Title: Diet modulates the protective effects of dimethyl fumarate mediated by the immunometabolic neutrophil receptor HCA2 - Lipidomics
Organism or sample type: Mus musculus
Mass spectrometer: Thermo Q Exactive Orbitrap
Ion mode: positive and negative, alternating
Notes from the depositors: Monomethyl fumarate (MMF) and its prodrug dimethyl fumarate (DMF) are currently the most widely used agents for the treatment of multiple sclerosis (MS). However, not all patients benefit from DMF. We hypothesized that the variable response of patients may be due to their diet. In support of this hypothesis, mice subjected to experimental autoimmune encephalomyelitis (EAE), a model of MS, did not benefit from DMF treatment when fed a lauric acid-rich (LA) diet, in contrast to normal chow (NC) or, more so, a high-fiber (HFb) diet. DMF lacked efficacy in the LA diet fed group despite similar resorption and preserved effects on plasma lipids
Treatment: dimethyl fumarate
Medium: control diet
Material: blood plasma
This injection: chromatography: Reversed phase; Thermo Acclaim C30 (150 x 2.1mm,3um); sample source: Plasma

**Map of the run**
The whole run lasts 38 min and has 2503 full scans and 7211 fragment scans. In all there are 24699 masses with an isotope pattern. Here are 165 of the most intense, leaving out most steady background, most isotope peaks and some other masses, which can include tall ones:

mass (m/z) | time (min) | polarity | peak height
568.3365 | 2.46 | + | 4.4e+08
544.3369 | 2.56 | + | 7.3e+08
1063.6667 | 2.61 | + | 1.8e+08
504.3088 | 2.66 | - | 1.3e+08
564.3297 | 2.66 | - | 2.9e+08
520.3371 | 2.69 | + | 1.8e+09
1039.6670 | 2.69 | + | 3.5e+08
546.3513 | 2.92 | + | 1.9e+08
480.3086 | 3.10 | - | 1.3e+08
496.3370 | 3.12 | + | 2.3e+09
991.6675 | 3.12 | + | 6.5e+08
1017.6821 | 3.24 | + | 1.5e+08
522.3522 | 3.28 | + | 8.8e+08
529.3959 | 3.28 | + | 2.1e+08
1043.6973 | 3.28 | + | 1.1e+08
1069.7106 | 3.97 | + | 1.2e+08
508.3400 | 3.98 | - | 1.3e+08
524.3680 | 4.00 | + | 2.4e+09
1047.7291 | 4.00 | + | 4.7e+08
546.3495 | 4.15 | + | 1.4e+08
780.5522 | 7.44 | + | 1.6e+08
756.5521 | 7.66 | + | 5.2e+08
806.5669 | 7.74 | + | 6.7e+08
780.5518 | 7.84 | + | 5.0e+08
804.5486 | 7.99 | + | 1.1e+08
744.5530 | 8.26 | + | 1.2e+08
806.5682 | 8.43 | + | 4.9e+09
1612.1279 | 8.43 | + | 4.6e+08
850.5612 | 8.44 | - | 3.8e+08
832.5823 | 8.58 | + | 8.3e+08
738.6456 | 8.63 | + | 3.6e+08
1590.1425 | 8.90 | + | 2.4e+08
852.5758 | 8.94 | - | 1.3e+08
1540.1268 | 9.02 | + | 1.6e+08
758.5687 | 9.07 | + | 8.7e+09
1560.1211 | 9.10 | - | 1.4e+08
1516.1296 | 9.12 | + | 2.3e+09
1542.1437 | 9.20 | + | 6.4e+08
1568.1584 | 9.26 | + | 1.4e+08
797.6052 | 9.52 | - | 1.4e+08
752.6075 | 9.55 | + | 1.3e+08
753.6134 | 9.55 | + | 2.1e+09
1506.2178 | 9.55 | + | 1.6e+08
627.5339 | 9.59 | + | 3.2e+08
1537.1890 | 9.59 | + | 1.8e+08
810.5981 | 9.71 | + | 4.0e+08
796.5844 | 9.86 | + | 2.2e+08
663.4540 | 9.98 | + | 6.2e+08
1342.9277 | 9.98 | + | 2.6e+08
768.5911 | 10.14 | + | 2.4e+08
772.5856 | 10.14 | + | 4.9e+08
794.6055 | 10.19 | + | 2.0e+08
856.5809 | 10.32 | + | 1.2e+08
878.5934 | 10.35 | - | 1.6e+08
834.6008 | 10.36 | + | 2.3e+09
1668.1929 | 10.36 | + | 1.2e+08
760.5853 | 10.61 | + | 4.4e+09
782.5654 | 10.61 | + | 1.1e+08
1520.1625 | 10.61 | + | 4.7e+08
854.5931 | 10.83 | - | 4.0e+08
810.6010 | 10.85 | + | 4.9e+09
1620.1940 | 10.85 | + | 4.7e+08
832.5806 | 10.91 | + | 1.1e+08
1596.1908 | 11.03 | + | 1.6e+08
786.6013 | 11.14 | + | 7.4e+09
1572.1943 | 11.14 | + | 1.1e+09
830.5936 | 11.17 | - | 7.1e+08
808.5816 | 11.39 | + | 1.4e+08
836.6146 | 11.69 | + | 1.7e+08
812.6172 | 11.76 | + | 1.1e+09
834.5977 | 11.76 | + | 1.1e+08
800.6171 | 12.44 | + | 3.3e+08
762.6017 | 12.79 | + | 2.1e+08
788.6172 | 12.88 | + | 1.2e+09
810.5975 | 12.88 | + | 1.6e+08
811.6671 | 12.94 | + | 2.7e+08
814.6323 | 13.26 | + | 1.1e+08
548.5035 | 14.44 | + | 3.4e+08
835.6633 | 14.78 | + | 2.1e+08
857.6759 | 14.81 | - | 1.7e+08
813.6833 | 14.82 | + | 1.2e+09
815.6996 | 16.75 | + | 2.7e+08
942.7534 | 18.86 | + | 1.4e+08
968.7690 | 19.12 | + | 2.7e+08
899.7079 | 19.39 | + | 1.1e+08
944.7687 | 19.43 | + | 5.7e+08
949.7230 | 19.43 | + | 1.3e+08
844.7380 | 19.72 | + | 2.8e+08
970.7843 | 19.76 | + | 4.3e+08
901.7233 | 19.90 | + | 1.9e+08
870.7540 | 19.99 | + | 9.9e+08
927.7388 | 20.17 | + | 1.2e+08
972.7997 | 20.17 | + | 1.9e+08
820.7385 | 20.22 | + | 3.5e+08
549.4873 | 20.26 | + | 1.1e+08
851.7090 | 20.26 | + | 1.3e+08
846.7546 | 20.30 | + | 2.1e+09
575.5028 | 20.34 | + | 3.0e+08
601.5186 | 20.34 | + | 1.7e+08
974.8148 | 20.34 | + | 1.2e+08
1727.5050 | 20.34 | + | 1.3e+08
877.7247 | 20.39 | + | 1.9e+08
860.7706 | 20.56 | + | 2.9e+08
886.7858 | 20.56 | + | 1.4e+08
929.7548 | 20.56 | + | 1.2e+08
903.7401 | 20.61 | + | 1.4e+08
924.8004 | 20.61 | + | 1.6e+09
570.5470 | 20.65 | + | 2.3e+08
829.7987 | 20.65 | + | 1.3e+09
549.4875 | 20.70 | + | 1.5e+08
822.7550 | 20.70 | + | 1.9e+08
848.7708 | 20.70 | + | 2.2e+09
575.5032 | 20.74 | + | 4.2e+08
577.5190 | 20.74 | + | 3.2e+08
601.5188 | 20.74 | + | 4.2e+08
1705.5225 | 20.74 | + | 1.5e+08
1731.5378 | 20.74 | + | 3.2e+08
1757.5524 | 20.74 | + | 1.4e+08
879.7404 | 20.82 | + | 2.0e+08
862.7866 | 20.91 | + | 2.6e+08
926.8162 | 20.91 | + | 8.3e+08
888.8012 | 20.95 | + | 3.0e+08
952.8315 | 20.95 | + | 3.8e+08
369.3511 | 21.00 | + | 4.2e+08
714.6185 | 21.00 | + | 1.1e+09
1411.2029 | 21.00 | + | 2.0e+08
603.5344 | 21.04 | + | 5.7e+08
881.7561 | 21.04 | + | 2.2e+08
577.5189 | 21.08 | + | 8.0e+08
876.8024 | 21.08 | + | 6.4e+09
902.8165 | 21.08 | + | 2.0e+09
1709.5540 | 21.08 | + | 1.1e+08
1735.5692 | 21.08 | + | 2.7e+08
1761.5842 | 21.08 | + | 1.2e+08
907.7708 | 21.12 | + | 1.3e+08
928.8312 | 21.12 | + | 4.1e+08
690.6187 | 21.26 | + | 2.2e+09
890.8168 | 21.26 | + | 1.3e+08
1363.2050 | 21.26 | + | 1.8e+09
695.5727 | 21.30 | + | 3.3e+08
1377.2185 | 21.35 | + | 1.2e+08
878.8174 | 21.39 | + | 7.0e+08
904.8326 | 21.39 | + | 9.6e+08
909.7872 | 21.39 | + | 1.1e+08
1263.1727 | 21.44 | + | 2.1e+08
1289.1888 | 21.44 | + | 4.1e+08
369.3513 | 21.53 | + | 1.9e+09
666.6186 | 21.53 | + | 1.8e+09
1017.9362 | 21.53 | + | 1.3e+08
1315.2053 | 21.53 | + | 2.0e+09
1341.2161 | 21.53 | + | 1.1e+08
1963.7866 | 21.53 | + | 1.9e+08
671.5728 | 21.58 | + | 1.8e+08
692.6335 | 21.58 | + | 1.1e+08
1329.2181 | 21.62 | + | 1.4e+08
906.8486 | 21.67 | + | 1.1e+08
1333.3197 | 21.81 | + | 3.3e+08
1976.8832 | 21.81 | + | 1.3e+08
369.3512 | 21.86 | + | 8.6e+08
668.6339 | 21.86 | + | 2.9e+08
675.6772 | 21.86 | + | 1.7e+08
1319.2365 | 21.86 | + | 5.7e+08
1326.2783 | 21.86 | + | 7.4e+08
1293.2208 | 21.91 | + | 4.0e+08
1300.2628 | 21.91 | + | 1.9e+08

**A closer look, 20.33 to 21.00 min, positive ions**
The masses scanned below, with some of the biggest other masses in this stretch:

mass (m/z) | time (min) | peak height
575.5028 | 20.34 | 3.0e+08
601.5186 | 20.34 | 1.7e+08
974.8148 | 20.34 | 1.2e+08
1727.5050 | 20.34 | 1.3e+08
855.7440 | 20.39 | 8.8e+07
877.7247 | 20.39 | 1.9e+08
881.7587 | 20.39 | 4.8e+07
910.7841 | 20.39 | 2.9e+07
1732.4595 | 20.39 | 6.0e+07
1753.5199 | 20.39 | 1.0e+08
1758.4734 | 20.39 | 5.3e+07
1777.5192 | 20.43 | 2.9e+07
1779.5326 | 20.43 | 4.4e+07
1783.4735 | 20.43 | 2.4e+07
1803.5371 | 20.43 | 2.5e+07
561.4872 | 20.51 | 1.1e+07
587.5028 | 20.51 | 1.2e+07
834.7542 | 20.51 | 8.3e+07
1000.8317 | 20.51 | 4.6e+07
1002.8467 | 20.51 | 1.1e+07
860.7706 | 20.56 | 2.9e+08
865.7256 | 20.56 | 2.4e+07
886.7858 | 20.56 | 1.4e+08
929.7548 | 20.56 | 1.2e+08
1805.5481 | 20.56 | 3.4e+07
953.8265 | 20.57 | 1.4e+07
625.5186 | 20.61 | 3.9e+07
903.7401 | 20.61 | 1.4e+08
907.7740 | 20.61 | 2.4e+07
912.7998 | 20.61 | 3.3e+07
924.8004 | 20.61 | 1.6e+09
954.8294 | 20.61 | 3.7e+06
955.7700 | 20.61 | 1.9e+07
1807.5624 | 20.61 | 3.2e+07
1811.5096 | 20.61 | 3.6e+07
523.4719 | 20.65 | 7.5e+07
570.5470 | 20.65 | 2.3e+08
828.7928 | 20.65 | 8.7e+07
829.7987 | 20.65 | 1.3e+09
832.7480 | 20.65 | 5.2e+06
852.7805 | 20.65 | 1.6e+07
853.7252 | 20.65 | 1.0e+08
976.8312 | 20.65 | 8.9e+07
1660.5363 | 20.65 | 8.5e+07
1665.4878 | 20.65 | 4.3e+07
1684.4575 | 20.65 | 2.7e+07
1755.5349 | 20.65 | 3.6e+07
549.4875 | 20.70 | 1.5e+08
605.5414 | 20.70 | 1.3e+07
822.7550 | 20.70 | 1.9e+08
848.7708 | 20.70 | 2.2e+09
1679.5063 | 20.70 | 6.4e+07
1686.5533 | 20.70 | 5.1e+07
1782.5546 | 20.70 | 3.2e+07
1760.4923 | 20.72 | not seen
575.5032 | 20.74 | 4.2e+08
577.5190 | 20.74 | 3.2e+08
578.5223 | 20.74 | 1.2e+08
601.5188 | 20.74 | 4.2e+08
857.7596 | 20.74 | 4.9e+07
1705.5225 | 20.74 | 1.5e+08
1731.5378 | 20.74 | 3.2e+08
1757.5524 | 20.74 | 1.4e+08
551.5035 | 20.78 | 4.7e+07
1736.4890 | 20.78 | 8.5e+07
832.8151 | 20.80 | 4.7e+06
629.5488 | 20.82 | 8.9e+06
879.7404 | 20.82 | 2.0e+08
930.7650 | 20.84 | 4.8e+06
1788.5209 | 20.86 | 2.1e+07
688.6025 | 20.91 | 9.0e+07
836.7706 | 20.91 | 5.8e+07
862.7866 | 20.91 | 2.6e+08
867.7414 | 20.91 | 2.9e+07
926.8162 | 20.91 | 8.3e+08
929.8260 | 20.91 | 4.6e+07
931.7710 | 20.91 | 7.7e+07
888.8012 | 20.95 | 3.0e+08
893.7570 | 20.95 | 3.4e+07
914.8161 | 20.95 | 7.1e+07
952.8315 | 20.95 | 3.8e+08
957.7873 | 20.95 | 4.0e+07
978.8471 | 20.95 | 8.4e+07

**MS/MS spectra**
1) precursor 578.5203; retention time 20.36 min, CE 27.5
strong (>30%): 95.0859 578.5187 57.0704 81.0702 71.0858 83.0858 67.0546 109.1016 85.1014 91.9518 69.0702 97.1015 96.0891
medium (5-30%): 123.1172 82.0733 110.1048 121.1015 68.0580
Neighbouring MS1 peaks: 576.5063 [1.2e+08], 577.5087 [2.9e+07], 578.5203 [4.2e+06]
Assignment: Ion formula probably C37H69O4+.

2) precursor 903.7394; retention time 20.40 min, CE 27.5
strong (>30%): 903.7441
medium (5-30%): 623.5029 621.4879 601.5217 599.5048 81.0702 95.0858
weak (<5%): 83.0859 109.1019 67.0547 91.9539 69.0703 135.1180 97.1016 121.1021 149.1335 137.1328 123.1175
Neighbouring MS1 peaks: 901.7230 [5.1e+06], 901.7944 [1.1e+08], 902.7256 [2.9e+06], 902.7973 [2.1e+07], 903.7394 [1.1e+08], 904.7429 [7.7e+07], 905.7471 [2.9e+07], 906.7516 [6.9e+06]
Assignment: Ion C57H100NaO6+, likely [M+Na]+ of C57H100O6; structure open.
Assigned peaks:
  67.0547 C5H7+
  69.0703 C5H9+
  81.0702 C6H9+
  83.0859 C6H11+
  95.0858 C7H11+
  97.1016 C7H13+
  109.1019 C8H13+
  121.1021 C9H13+
  123.1175 C9H15+
  135.1180 C10H15+
  137.1328 C10H17+
  149.1335 C11H17+
  903.7441 precursor

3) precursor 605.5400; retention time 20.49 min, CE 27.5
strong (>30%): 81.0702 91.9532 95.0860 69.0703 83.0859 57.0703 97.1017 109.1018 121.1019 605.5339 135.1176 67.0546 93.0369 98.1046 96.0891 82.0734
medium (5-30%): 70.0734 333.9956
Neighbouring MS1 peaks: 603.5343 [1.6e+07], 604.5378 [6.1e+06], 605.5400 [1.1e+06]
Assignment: Small ions: 135.1176 C10H15+, 121.1019 C9H13+, 109.1018 C8H13+, 97.1017 C7H13+, 95.0860 C7H11+, 83.0859 C6H11+, 81.0702 C6H9+, 69.0703 C5H9+, 67.0546 C5H7+, 57.0703 C4H9+. Formula: undetermined. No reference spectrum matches.

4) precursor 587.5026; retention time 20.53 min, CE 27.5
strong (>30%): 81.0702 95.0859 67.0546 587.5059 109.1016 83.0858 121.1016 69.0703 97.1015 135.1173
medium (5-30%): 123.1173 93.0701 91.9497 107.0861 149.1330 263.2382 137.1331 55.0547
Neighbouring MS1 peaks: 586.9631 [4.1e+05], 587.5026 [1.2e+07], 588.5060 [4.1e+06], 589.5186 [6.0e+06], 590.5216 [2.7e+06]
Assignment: Ion formula probably C38H67O4+.
Assigned peaks:
  55.0547 C4H7+
  67.0546 C5H7+
  69.0703 C5H9+
  81.0702 C6H9+
  83.0858 C6H11+
  93.0701 C7H9+
  95.0859 C7H11+
  97.1015 C7H13+
  107.0861 C8H11+
  109.1016 C8H13+
  121.1016 C9H13+
  123.1173 C9H15+
  135.1173 C10H15+
  137.1331 C10H17+
  149.1330 C11H17+
  263.2382 C18H31O+
  587.5059 precursor

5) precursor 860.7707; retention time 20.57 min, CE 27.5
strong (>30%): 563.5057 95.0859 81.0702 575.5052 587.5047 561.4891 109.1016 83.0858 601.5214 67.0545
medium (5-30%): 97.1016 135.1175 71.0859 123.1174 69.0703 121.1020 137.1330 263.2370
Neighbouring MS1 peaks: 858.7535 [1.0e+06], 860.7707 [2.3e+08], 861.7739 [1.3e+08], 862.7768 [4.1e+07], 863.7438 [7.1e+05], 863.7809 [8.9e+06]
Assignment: [M+NH4]+ of TG 51:3, C54H98O6 (rule-based lipid annotation).
Assigned peaks:
  67.0545 C5H7+
  69.0703 C5H9+
  71.0859 C5H11+
  81.0702 C6H9+
  83.0858 C6H11+
  95.0859 C7H11+
  97.1016 C7H13+
  109.1016 C8H13+
  121.1020 C9H13+
  123.1174 C9H15+
  135.1175 C10H15+
  137.1330 C10H17+
  263.2370 C18H31O+
  561.4891 C36H65O4+
  563.5057 C36H67O4+
  575.5052 C37H67O4+
  587.5047 C38H67O4+
  601.5214 C39H69O4+

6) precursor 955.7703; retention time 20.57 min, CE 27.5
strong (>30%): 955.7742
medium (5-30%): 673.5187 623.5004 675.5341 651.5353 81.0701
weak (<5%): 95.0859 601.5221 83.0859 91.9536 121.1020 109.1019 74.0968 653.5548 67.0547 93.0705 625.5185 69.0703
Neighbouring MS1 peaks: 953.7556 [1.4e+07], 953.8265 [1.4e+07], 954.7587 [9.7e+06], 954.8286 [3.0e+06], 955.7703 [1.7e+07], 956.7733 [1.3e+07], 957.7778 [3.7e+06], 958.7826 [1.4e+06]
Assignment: Ion C61H104NaO6+, likely [M+Na]+ of C61H104O6; structure open.
Assigned peaks:
  67.0547 C5H7+
  69.0703 C5H9+
  81.0701 C6H9+
  83.0859 C6H11+
  93.0705 C7H9+
  95.0859 C7H11+
  109.1019 C8H13+
  121.1020 C9H13+
  623.5004 C39H68NaO4+
  955.7742 precursor

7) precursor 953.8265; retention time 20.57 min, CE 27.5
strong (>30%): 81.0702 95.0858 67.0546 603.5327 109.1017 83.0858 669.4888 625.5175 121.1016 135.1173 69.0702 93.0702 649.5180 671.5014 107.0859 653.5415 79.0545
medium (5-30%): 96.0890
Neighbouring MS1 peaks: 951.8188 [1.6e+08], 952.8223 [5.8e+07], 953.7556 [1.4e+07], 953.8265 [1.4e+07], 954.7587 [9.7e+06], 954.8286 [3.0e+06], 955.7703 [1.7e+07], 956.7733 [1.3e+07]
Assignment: The ion is C60H109N2O6+. This ion alone may not settle the call.
Assigned peaks:
  67.0546 C5H7+
  69.0702 C5H9+
  79.0545 C6H7+
  81.0702 C6H9+
  83.0858 C6H11+
  93.0702 C7H9+
  95.0858 C7H11+
  107.0859 C8H11+
  109.1017 C8H13+
  121.1016 C9H13+
  135.1173 C10H15+
  649.5180 C38H69N2O6+
  653.5415 C42H71NO4+•
  671.5014 C40H67N2O6+

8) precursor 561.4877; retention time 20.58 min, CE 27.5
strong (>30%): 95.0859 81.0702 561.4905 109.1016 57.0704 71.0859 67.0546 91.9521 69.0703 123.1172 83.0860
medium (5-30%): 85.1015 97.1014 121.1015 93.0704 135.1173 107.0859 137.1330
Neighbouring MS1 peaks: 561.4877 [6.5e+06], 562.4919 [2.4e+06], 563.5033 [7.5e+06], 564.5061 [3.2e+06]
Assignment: Elutes with scan 5, whose fragments include this mass, so it may be a piece broken off in the ion source. From this scan alone: The ion is C36H65O4+.
Assigned peaks:
  57.0704 C4H9+
  67.0546 C5H7+
  69.0703 C5H9+
  71.0859 C5H11+
  81.0702 C6H9+
  83.0860 C6H11+
  85.1015 C6H13+
  93.0704 C7H9+
  95.0859 C7H11+
  97.1014 C7H13+
  107.0859 C8H11+
  109.1016 C8H13+
  121.1015 C9H13+
  123.1172 C9H15+
  135.1173 C10H15+
  137.1330 C10H17+
  561.4905 precursor

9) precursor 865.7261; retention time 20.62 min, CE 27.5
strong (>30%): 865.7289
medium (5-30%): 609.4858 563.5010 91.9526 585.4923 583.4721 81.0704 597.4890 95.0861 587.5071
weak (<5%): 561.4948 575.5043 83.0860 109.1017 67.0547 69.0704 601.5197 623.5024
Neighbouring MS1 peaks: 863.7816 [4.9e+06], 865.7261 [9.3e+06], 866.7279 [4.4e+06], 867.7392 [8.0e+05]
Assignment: Appears at about the same time as scan 5, and together they fit one molecule, C54H98O6, as [M+NH4]+ there and [M+Na]+ here. So this ion is probably C54H98NaO6+.
Assigned peaks:
  67.0547 C5H7+
  69.0704 C5H9+
  81.0704 C6H9+
  83.0860 C6H11+
  95.0861 C7H11+
  109.1017 C8H13+
  585.4923 C38H65O4+
  609.4858 C38H66NaO4+
  623.5024 C39H68NaO4+
  865.7289 precursor

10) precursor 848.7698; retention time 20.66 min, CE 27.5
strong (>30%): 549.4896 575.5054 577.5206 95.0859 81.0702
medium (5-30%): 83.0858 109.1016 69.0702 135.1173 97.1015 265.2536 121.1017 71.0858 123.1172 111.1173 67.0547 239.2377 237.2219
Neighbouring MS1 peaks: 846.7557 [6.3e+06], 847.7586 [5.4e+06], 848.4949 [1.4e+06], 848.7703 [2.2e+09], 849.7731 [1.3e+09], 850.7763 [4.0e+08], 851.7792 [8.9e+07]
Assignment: triacylglycerol; TG 50:2; C53H98O6; [M+NH4]+.
Assigned peaks:
  67.0547 C5H7+
  69.0702 C5H9+
  71.0858 C5H11+
  81.0702 C6H9+
  83.0858 C6H11+
  95.0859 C7H11+
  97.1015 C7H13+
  109.1016 C8H13+
  111.1173 C8H15+
  121.1017 C9H13+
  123.1172 C9H15+
  135.1173 C10H15+
  237.2219 C16H29O+
  239.2377 C16H31O+
  265.2536 C18H33O+
  549.4896 C35H65O4+
  575.5054 C37H67O4+
  577.5206 C37H69O4+

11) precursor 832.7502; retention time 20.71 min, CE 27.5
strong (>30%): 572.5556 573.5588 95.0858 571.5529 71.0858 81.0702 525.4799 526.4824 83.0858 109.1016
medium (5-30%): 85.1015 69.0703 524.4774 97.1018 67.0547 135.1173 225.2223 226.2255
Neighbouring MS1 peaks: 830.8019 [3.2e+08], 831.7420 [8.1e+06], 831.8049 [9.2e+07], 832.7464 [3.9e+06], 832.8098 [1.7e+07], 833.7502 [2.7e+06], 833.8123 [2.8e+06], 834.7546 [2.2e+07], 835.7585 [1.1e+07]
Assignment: Small ions: 135.1173 C10H15+, 109.1016 C8H13+, 97.1018 C7H13+, 95.0858 C7H11+, 85.1015 C6H13+, 83.0858 C6H11+, 81.0702 C6H9+, 71.0858 C5H11+, 69.0703 C5H9+, 67.0547 C5H7+. Formula: undetermined. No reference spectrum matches. The spectrum may be mixed.

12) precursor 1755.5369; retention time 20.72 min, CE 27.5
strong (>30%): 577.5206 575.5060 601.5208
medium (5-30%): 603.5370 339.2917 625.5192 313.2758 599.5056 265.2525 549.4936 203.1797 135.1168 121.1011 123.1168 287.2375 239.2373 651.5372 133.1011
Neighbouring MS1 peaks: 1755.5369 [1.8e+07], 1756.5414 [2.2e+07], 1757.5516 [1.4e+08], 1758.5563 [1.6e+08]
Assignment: The ion is C112H204NO12+. This ion alone may not settle the call. Some main peaks are unassigned, so the spectrum may be mixed.

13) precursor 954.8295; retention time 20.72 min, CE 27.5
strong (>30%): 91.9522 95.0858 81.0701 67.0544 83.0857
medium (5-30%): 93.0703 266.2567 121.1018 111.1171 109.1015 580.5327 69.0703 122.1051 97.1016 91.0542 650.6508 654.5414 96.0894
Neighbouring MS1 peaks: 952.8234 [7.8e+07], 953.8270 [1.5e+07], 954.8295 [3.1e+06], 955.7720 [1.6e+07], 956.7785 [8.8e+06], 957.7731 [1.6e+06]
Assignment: Ion formula probably C61H110NO6+. The selected precursor is its M+2 isotope peak.

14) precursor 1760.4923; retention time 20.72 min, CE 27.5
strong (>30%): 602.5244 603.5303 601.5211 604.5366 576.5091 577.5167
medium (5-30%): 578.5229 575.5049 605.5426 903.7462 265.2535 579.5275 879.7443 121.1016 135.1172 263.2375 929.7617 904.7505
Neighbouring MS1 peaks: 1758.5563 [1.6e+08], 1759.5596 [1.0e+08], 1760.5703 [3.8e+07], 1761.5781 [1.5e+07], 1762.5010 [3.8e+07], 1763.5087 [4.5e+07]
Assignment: The ion is C112H200NaO12+. This ion alone may not settle the call. Some main peaks are unassigned, so the spectrum may be mixed.

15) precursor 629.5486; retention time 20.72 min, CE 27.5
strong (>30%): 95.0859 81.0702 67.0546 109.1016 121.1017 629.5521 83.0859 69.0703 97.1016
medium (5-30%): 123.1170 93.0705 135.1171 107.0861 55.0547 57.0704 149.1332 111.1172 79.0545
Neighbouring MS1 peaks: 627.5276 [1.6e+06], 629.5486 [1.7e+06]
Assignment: Ion formula probably C41H73O4+.
Assigned peaks:
  55.0547 C4H7+
  57.0704 C4H9+
  67.0546 C5H7+
  69.0703 C5H9+
  79.0545 C6H7+
  81.0702 C6H9+
  83.0859 C6H11+
  93.0705 C7H9+
  95.0859 C7H11+
  97.1016 C7H13+
  107.0861 C8H11+
  109.1016 C8H13+
  111.1172 C8H15+
  121.1017 C9H13+
  123.1170 C9H15+
  135.1171 C10H15+
  149.1332 C11H17+
  629.5521 precursor

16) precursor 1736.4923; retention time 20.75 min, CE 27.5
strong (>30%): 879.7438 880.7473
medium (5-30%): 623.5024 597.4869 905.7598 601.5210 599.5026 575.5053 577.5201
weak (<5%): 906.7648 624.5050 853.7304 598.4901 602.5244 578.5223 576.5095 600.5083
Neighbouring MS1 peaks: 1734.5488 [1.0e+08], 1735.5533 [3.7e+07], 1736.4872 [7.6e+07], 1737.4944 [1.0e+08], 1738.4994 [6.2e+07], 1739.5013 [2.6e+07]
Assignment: The ion is C110H200NaO12+. This ion alone may not settle the call. Some main peaks are unassigned, so the spectrum may be mixed.

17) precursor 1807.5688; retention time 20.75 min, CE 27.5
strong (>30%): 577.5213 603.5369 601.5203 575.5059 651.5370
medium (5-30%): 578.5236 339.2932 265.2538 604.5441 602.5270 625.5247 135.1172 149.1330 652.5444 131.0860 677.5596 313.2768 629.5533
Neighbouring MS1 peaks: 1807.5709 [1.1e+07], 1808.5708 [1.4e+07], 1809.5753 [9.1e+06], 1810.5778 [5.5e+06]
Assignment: The ion is C116H208NO12+. This ion alone may not settle the call. Some main peaks are unassigned, so the spectrum may be mixed.

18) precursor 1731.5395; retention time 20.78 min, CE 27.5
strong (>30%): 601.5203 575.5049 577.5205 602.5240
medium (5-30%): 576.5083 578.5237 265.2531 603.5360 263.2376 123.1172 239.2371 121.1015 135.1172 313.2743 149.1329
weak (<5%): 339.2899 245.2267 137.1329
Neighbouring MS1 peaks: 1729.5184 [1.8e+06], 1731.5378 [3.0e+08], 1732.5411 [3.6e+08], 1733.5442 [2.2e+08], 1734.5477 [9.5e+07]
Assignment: Ion formula probably C110H204NO12+. This ion alone may not settle the call. Some main peaks are unassigned, so the spectrum may be mixed.

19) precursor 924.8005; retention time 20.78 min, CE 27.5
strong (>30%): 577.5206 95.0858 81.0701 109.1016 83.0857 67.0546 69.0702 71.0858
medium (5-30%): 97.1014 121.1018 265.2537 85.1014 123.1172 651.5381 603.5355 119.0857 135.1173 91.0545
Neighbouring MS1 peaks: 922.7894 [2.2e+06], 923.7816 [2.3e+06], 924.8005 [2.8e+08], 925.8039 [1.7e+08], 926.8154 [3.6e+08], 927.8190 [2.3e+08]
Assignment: [M+NH4]+ of TG 56:6, C59H102O6 (rule-based lipid annotation).
Assigned peaks:
  67.0546 C5H7+
  69.0702 C5H9+
  71.0858 C5H11+
  81.0701 C6H9+
  83.0857 C6H11+
  85.1014 C6H13+
  91.0545 C7H7+
  95.0858 C7H11+
  97.1014 C7H13+
  109.1016 C8H13+
  119.0857 C9H11+
  121.1018 C9H13+
  123.1172 C9H15+
  135.1173 C10H15+
  265.2537 C18H33O+
  577.5206 C37H69O4+
  603.5355 C39H71O4+
  651.5381 C43H71O4+

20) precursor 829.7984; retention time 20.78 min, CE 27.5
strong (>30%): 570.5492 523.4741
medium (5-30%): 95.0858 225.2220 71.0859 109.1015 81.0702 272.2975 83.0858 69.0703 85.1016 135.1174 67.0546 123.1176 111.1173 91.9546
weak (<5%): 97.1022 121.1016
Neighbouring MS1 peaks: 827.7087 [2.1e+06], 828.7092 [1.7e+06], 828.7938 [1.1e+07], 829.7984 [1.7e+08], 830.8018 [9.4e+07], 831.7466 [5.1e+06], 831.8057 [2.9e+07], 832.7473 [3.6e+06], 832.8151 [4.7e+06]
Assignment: Small ions: 135.1174 C10H15+, 123.1176 C9H15+, 111.1173 C8H15+, 109.1015 C8H13+, 95.0858 C7H11+, 85.1016 C6H13+, 83.0858 C6H11+, 81.0702 C6H9+, 71.0859 C5H11+, 69.0703 C5H9+, 67.0546 C5H7+. Formula: undetermined. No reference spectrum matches.

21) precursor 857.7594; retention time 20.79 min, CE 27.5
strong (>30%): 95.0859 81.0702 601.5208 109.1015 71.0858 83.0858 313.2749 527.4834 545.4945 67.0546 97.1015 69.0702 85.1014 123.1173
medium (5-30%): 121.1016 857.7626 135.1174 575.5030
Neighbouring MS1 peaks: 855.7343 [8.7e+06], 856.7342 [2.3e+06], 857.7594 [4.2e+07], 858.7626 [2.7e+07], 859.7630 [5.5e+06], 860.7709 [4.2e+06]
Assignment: Ion C55H101O6+, likely [M+H]+ of C55H100O6; structure open.
Assigned peaks:
  67.0546 C5H7+
  69.0702 C5H9+
  71.0858 C5H11+
  81.0702 C6H9+
  83.0858 C6H11+
  85.1014 C6H13+
  95.0859 C7H11+
  97.1015 C7H13+
  109.1015 C8H13+
  121.1016 C9H13+
  123.1173 C9H15+
  135.1174 C10H15+
  313.2749 C19H37O3+
  527.4834 C36H63O2+
  545.4945 C36H65O3+
  575.5030 C37H67O4+
  601.5208 C39H69O4+
  857.7626 precursor

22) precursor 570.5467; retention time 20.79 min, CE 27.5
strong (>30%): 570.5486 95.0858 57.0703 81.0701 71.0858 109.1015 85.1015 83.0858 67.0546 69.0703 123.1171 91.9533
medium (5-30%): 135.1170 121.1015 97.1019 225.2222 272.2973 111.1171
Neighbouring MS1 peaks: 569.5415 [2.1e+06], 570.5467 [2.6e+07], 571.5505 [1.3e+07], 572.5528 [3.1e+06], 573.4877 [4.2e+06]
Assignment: Formula candidates: C35H72NO4+ 0.77. If C35H72NO4+: fragments: 272.2973 C17H38NO+, 225.2222 C15H29O+, 135.1170 C10H15+, 123.1171 C9H15+, 121.1015 C9H13+, 111.1171 C8H15+, 109.1015 C8H13+, 97.1019 C7H13+, 95.0858 C7H11+, 85.1015 C6H13+, 83.0858 C6H11+, 81.0701 C6H9+, 71.0858 C5H11+, 69.0703 C5H9+, 67.0546 C5H7+, 57.0703 C4H9+. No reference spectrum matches.

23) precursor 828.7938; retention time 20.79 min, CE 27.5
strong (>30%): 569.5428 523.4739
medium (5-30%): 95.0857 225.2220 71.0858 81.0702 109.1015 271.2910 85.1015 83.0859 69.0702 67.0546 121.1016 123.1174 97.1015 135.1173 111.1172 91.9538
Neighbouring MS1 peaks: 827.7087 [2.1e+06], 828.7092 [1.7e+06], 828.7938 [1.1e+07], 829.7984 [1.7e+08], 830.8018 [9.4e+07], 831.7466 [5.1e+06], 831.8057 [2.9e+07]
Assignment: Small ions: 135.1173 C10H15+, 123.1174 C9H15+, 121.1016 C9H13+, 111.1172 C8H15+, 109.1015 C8H13+, 97.1015 C7H13+, 95.0857 C7H11+, 85.1015 C6H13+, 83.0859 C6H11+, 81.0702 C6H9+, 71.0858 C5H11+, 69.0702 C5H9+, 67.0546 C5H7+. Formula: undetermined. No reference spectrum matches.

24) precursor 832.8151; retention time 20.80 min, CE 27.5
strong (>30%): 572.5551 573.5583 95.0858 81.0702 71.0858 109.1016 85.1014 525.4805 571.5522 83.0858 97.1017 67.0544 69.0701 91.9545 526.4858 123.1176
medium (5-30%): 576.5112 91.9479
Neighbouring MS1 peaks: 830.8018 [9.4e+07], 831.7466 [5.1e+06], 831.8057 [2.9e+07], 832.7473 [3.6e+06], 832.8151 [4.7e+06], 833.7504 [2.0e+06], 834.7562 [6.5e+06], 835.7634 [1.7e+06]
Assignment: Small ions: 123.1176 C9H15+, 109.1016 C8H13+, 97.1017 C7H13+, 95.0858 C7H11+, 85.1014 C6H13+, 83.0858 C6H11+, 81.0702 C6H9+, 71.0858 C5H11+, 69.0701 C5H9+, 67.0544 C5H7+. Formula: undetermined. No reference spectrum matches.

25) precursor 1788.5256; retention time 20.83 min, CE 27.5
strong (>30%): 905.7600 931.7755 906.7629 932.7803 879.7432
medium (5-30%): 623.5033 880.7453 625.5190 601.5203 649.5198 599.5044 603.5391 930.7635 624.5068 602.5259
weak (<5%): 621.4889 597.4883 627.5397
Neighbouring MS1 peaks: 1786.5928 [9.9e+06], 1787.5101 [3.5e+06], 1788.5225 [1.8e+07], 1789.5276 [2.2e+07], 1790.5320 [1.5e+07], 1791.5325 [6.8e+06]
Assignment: The ion is C114H204NaO12+. This ion alone may not settle the call. Some main peaks are unassigned, so the spectrum may be mixed.

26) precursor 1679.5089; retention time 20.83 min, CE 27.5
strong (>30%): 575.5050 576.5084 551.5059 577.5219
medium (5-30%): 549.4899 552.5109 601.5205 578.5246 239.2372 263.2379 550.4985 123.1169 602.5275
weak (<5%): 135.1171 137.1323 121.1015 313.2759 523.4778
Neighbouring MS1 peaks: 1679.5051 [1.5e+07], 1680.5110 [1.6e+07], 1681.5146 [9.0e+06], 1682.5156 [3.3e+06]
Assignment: Appears at about the same time as scan 10, and the two masses fit one molecule, C53H98O6, as [M+NH4]+ there and [2M+NH4]+ here. So this ion is probably C106H200NO12+.

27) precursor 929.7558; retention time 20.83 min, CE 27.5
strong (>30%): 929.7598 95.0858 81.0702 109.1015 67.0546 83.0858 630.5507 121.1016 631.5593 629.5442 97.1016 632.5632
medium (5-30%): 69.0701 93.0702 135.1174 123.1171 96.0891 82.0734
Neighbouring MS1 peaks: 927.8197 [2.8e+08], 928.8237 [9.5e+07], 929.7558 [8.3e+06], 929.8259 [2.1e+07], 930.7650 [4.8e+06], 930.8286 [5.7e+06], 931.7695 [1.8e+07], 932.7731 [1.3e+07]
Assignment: Appears at about the same time as scan 19, and together they fit one molecule, C59H102O6, as [M+NH4]+ there and [M+Na]+ here. So this ion is probably C59H102NaO6+.
Assigned peaks:
  67.0546 C5H7+
  69.0701 C5H9+
  81.0702 C6H9+
  83.0858 C6H11+
  93.0702 C7H9+
  95.0858 C7H11+
  97.1016 C7H13+
  109.1015 C8H13+
  121.1016 C9H13+
  123.1171 C9H15+
  135.1174 C10H15+
  929.7598 precursor

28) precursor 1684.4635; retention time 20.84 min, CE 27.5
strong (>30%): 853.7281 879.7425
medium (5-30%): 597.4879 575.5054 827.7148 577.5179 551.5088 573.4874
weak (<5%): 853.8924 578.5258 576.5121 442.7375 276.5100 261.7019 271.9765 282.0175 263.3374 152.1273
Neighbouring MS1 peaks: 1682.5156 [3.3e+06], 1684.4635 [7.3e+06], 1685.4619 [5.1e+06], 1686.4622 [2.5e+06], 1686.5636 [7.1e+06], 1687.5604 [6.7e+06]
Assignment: Comes out with scan 10, and the two masses fit one molecule, C53H98O6, as [M+NH4]+ there and [2M+Na]+ here. That would make the ion C106H196NaO12+.

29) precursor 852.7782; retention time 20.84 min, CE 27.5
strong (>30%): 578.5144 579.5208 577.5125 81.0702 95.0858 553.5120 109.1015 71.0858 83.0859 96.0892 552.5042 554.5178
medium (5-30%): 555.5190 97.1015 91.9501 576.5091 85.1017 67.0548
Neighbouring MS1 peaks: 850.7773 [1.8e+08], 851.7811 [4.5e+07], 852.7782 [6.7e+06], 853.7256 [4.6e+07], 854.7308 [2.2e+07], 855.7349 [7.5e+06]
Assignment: Small ions: 109.1015 C8H13+, 97.1015 C7H13+, 95.0858 C7H11+, 85.1017 C6H13+, 83.0859 C6H11+, 81.0702 C6H9+, 71.0858 C5H11+, 67.0548 C5H7+. Formula: undetermined. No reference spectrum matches.

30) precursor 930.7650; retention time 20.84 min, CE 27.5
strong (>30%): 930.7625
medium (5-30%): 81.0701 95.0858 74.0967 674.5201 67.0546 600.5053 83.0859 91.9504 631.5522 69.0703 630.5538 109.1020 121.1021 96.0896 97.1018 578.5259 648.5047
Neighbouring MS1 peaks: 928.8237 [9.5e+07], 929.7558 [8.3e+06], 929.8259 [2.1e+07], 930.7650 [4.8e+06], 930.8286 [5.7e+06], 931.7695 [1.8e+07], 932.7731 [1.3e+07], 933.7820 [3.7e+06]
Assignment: Ion formula probably C59H102NaO6+. The spectrum may be mixed.

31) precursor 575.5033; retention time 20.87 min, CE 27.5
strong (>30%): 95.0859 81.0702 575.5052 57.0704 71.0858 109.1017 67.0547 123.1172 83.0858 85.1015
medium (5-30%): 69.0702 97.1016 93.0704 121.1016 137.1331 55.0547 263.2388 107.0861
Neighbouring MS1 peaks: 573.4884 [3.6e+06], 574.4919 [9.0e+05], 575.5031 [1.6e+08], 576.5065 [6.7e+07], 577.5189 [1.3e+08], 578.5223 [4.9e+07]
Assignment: This mass peaks at the same time as that of scan 10, whose fragments include this mass, so it may be a piece broken off in the ion source. Without that clue: The ion is C37H67O4+.
Assigned peaks:
  55.0547 C4H7+
  57.0704 C4H9+
  67.0547 C5H7+
  69.0702 C5H9+
  71.0858 C5H11+
  81.0702 C6H9+
  83.0858 C6H11+
  85.1015 C6H13+
  93.0704 C7H9+
  95.0859 C7H11+
  97.1016 C7H13+
  107.0861 C8H11+
  109.1017 C8H13+
  121.1016 C9H13+
  123.1172 C9H15+
  137.1331 C10H17+
  263.2388 C18H31O+
  575.5052 precursor

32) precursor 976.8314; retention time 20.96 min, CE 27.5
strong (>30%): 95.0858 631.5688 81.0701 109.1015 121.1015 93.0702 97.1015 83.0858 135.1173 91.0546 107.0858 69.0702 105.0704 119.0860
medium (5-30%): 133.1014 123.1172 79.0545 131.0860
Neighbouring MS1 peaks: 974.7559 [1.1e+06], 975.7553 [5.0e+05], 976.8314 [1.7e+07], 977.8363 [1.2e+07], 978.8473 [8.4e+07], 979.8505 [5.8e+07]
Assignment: Lipid: TG 60:8 (C63H106O6, [M+NH4]+).
Assigned peaks:
  69.0702 C5H9+
  79.0545 C6H7+
  81.0701 C6H9+
  83.0858 C6H11+
  91.0546 C7H7+
  93.0702 C7H9+
  95.0858 C7H11+
  97.1015 C7H13+
  105.0704 C8H9+
  107.0858 C8H11+
  109.1015 C8H13+
  119.0860 C9H11+
  121.1015 C9H13+
  123.1172 C9H15+
  131.0860 C10H11+
  133.1014 C10H13+
  135.1173 C10H15+
  631.5688 C41H75O4+

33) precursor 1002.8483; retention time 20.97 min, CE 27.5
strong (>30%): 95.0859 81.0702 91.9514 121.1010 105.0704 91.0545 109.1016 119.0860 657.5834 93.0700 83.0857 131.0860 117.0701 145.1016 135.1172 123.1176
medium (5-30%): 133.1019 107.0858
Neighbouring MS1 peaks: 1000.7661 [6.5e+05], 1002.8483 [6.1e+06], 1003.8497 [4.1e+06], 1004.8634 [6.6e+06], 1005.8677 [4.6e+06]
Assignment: The ion is C65H112NO6+.
Assigned peaks:
  81.0702 C6H9+
  83.0857 C6H11+
  91.0545 C7H7+
  93.0700 C7H9+
  95.0859 C7H11+
  105.0704 C8H9+
  107.0858 C8H11+
  109.1016 C8H13+
  117.0701 C9H9+
  119.0860 C9H11+
  121.1010 C9H13+
  123.1176 C9H15+
  131.0860 C10H11+
  133.1019 C10H13+
  135.1172 C10H15+
  145.1016 C11H13+
  657.5834 C43H77O4+

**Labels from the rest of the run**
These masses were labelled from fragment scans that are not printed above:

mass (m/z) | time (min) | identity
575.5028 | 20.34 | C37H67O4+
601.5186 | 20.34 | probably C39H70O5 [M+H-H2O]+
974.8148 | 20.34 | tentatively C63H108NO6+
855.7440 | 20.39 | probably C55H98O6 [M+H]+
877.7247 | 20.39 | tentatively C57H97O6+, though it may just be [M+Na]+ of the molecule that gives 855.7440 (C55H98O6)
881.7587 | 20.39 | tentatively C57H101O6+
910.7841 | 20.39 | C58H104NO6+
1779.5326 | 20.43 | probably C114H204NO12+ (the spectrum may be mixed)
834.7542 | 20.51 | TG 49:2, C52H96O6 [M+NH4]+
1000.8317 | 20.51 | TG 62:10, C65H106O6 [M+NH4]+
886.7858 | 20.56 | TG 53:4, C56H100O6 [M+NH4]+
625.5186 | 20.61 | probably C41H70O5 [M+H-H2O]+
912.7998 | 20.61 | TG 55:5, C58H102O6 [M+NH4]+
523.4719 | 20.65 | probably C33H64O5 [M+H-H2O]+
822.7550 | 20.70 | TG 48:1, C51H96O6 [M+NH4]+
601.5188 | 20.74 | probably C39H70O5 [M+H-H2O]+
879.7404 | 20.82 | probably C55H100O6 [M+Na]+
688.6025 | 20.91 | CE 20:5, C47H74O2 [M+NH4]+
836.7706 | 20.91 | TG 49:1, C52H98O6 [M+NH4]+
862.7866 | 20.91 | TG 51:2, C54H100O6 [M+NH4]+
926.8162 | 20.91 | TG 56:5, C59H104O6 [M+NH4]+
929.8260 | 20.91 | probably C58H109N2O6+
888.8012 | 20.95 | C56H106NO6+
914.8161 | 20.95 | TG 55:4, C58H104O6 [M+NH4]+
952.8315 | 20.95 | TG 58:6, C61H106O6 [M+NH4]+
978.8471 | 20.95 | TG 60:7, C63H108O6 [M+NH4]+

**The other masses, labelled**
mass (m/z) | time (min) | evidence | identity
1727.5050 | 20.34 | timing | probably [2M+NH4]+ of the molecule that gives 855.7440 (C55H98O6)
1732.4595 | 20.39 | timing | probably [2M+Na]+ of the molecule that gives 855.7440 (C55H98O6)
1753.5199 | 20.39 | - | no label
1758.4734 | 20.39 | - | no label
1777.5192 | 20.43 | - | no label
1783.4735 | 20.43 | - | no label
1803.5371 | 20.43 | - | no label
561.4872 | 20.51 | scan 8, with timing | C36H65O4+, probably an in-source fragment of the molecule that gives 860.7706 (TG 51:3)
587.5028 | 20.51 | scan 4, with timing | C38H67O4+, probably an in-source fragment of the molecule that gives 860.7706 (TG 51:3)
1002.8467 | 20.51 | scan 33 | C65H112NO6+
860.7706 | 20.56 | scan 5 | TG 51:3, C54H98O6 [M+NH4]+
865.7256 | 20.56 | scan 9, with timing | probably [M+Na]+ of the molecule that gives 860.7706 (TG 51:3)
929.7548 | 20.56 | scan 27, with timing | probably [M+Na]+ of the molecule that gives 924.8004 (TG 56:6)
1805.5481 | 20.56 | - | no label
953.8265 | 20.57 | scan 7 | probably C60H109N2O6+
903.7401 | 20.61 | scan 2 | probably C57H100O6 [M+Na]+
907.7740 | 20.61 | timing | probably [M+H]+ of the molecule that gives 924.8004 (TG 56:6)
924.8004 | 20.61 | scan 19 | TG 56:6, C59H102O6 [M+NH4]+
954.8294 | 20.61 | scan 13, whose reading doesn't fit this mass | no label
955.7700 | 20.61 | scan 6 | probably C61H104O6 [M+Na]+
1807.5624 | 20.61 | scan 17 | probably C116H208NO12+ (the spectrum may be mixed)
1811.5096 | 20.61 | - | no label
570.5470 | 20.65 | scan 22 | no label
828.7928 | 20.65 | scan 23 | no label
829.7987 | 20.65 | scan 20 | no label
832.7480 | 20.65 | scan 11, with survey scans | probably an isotope peak of 831.7460
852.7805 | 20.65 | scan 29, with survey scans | probably an isotope peak of 848.7708
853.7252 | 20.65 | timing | probably [M+Na]+ of the molecule that gives 848.7708 (TG 50:2)
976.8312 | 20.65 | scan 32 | TG 60:8, C63H106O6 [M+NH4]+
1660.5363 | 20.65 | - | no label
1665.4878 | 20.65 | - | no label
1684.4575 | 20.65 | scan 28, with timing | probably [2M+Na]+ of the molecule that gives 848.7708 (TG 50:2)
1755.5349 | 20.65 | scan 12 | probably C112H204NO12+ (the spectrum may be mixed)
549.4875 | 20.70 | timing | probably an in-source fragment of the molecule that gives 848.7708 (TG 50:2)
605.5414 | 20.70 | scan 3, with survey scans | probably an isotope peak of 603.5344
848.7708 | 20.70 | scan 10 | TG 50:2, C53H98O6 [M+NH4]+
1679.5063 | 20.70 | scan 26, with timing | probably [2M+NH4]+ of the molecule that gives 848.7708 (TG 50:2)
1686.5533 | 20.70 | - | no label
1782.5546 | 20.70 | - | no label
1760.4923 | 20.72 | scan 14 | probably C112H200NaO12+ (the spectrum may be mixed) (not in the survey scan, so doubtful)
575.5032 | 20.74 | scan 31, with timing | C37H67O4+, probably an in-source fragment of the molecule that gives 848.7708 (TG 50:2)
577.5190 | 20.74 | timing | probably an in-source fragment of the molecule that gives 848.7708 (TG 50:2)
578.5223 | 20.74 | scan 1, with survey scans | probably an isotope peak of 577.5190
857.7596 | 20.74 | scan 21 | probably C55H100O6 [M+H]+
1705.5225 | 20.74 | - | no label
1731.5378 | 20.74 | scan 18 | tentatively C110H204NO12+ (the spectrum may be mixed)
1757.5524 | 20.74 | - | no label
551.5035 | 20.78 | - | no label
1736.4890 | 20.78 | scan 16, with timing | probably [2M+Na]+ of the molecule that gives 857.7596 (C55H100O6)
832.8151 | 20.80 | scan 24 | no label
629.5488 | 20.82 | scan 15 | tentatively C41H73O4+
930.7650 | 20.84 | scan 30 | perhaps an isotope peak of C59H102NaO6+
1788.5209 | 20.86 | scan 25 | probably C114H204NaO12+ (the spectrum may be mixed)
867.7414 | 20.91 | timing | probably [M+Na]+ of the molecule that gives 862.7866 (TG 51:2)
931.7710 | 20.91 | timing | probably [M+Na]+ of the molecule that gives 926.8162 (TG 56:5)
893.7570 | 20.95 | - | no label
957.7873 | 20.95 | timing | probably [M+Na]+ of the molecule that gives 952.8315 (TG 58:6)

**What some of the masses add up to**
- At 20.39 min, 3 masses probably come from one molecule, C55H98O6: 855.7440 [M+H]+, 1732.4595 [2M+Na]+ and 1727.5050 [2M+NH4]+.
- At 20.56 min, 4 masses probably come from one molecule, TG 51:3 (C54H98O6): 860.7706 [M+NH4]+, 865.7256 [M+Na]+, 561.4872 fragment and 587.5028 fragment.
- At 20.61 min, 3 masses probably come from one molecule, TG 56:6 (C59H102O6): 924.8004 [M+NH4]+, 907.7740 [M+H]+ and 929.7548 [M+Na]+.
- At 20.70 min, 7 masses probably come from one molecule, TG 50:2 (C53H98O6): 848.7708 [M+NH4]+, 853.7252 [M+Na]+, 1684.4575 [2M+Na]+, 1679.5063 [2M+NH4]+, 549.4875 fragment, 575.5032 fragment and 577.5190 fragment.
- At 20.74 min, 2 masses probably come from one molecule, C55H100O6: 857.7596 [M+H]+ and 1736.4890 [2M+Na]+.
- At 20.91 min, 2 masses probably come from one molecule, TG 56:5 (C59H104O6): 926.8162 [M+NH4]+ and 931.7710 [M+Na]+.
- At 20.91 min, 2 masses probably come from one molecule, TG 51:2 (C54H100O6): 862.7866 [M+NH4]+ and 867.7414 [M+Na]+.
- At 20.95 min, 2 masses probably come from one molecule, TG 58:6 (C61H106O6): 952.8315 [M+NH4]+ and 957.7873 [M+Na]+.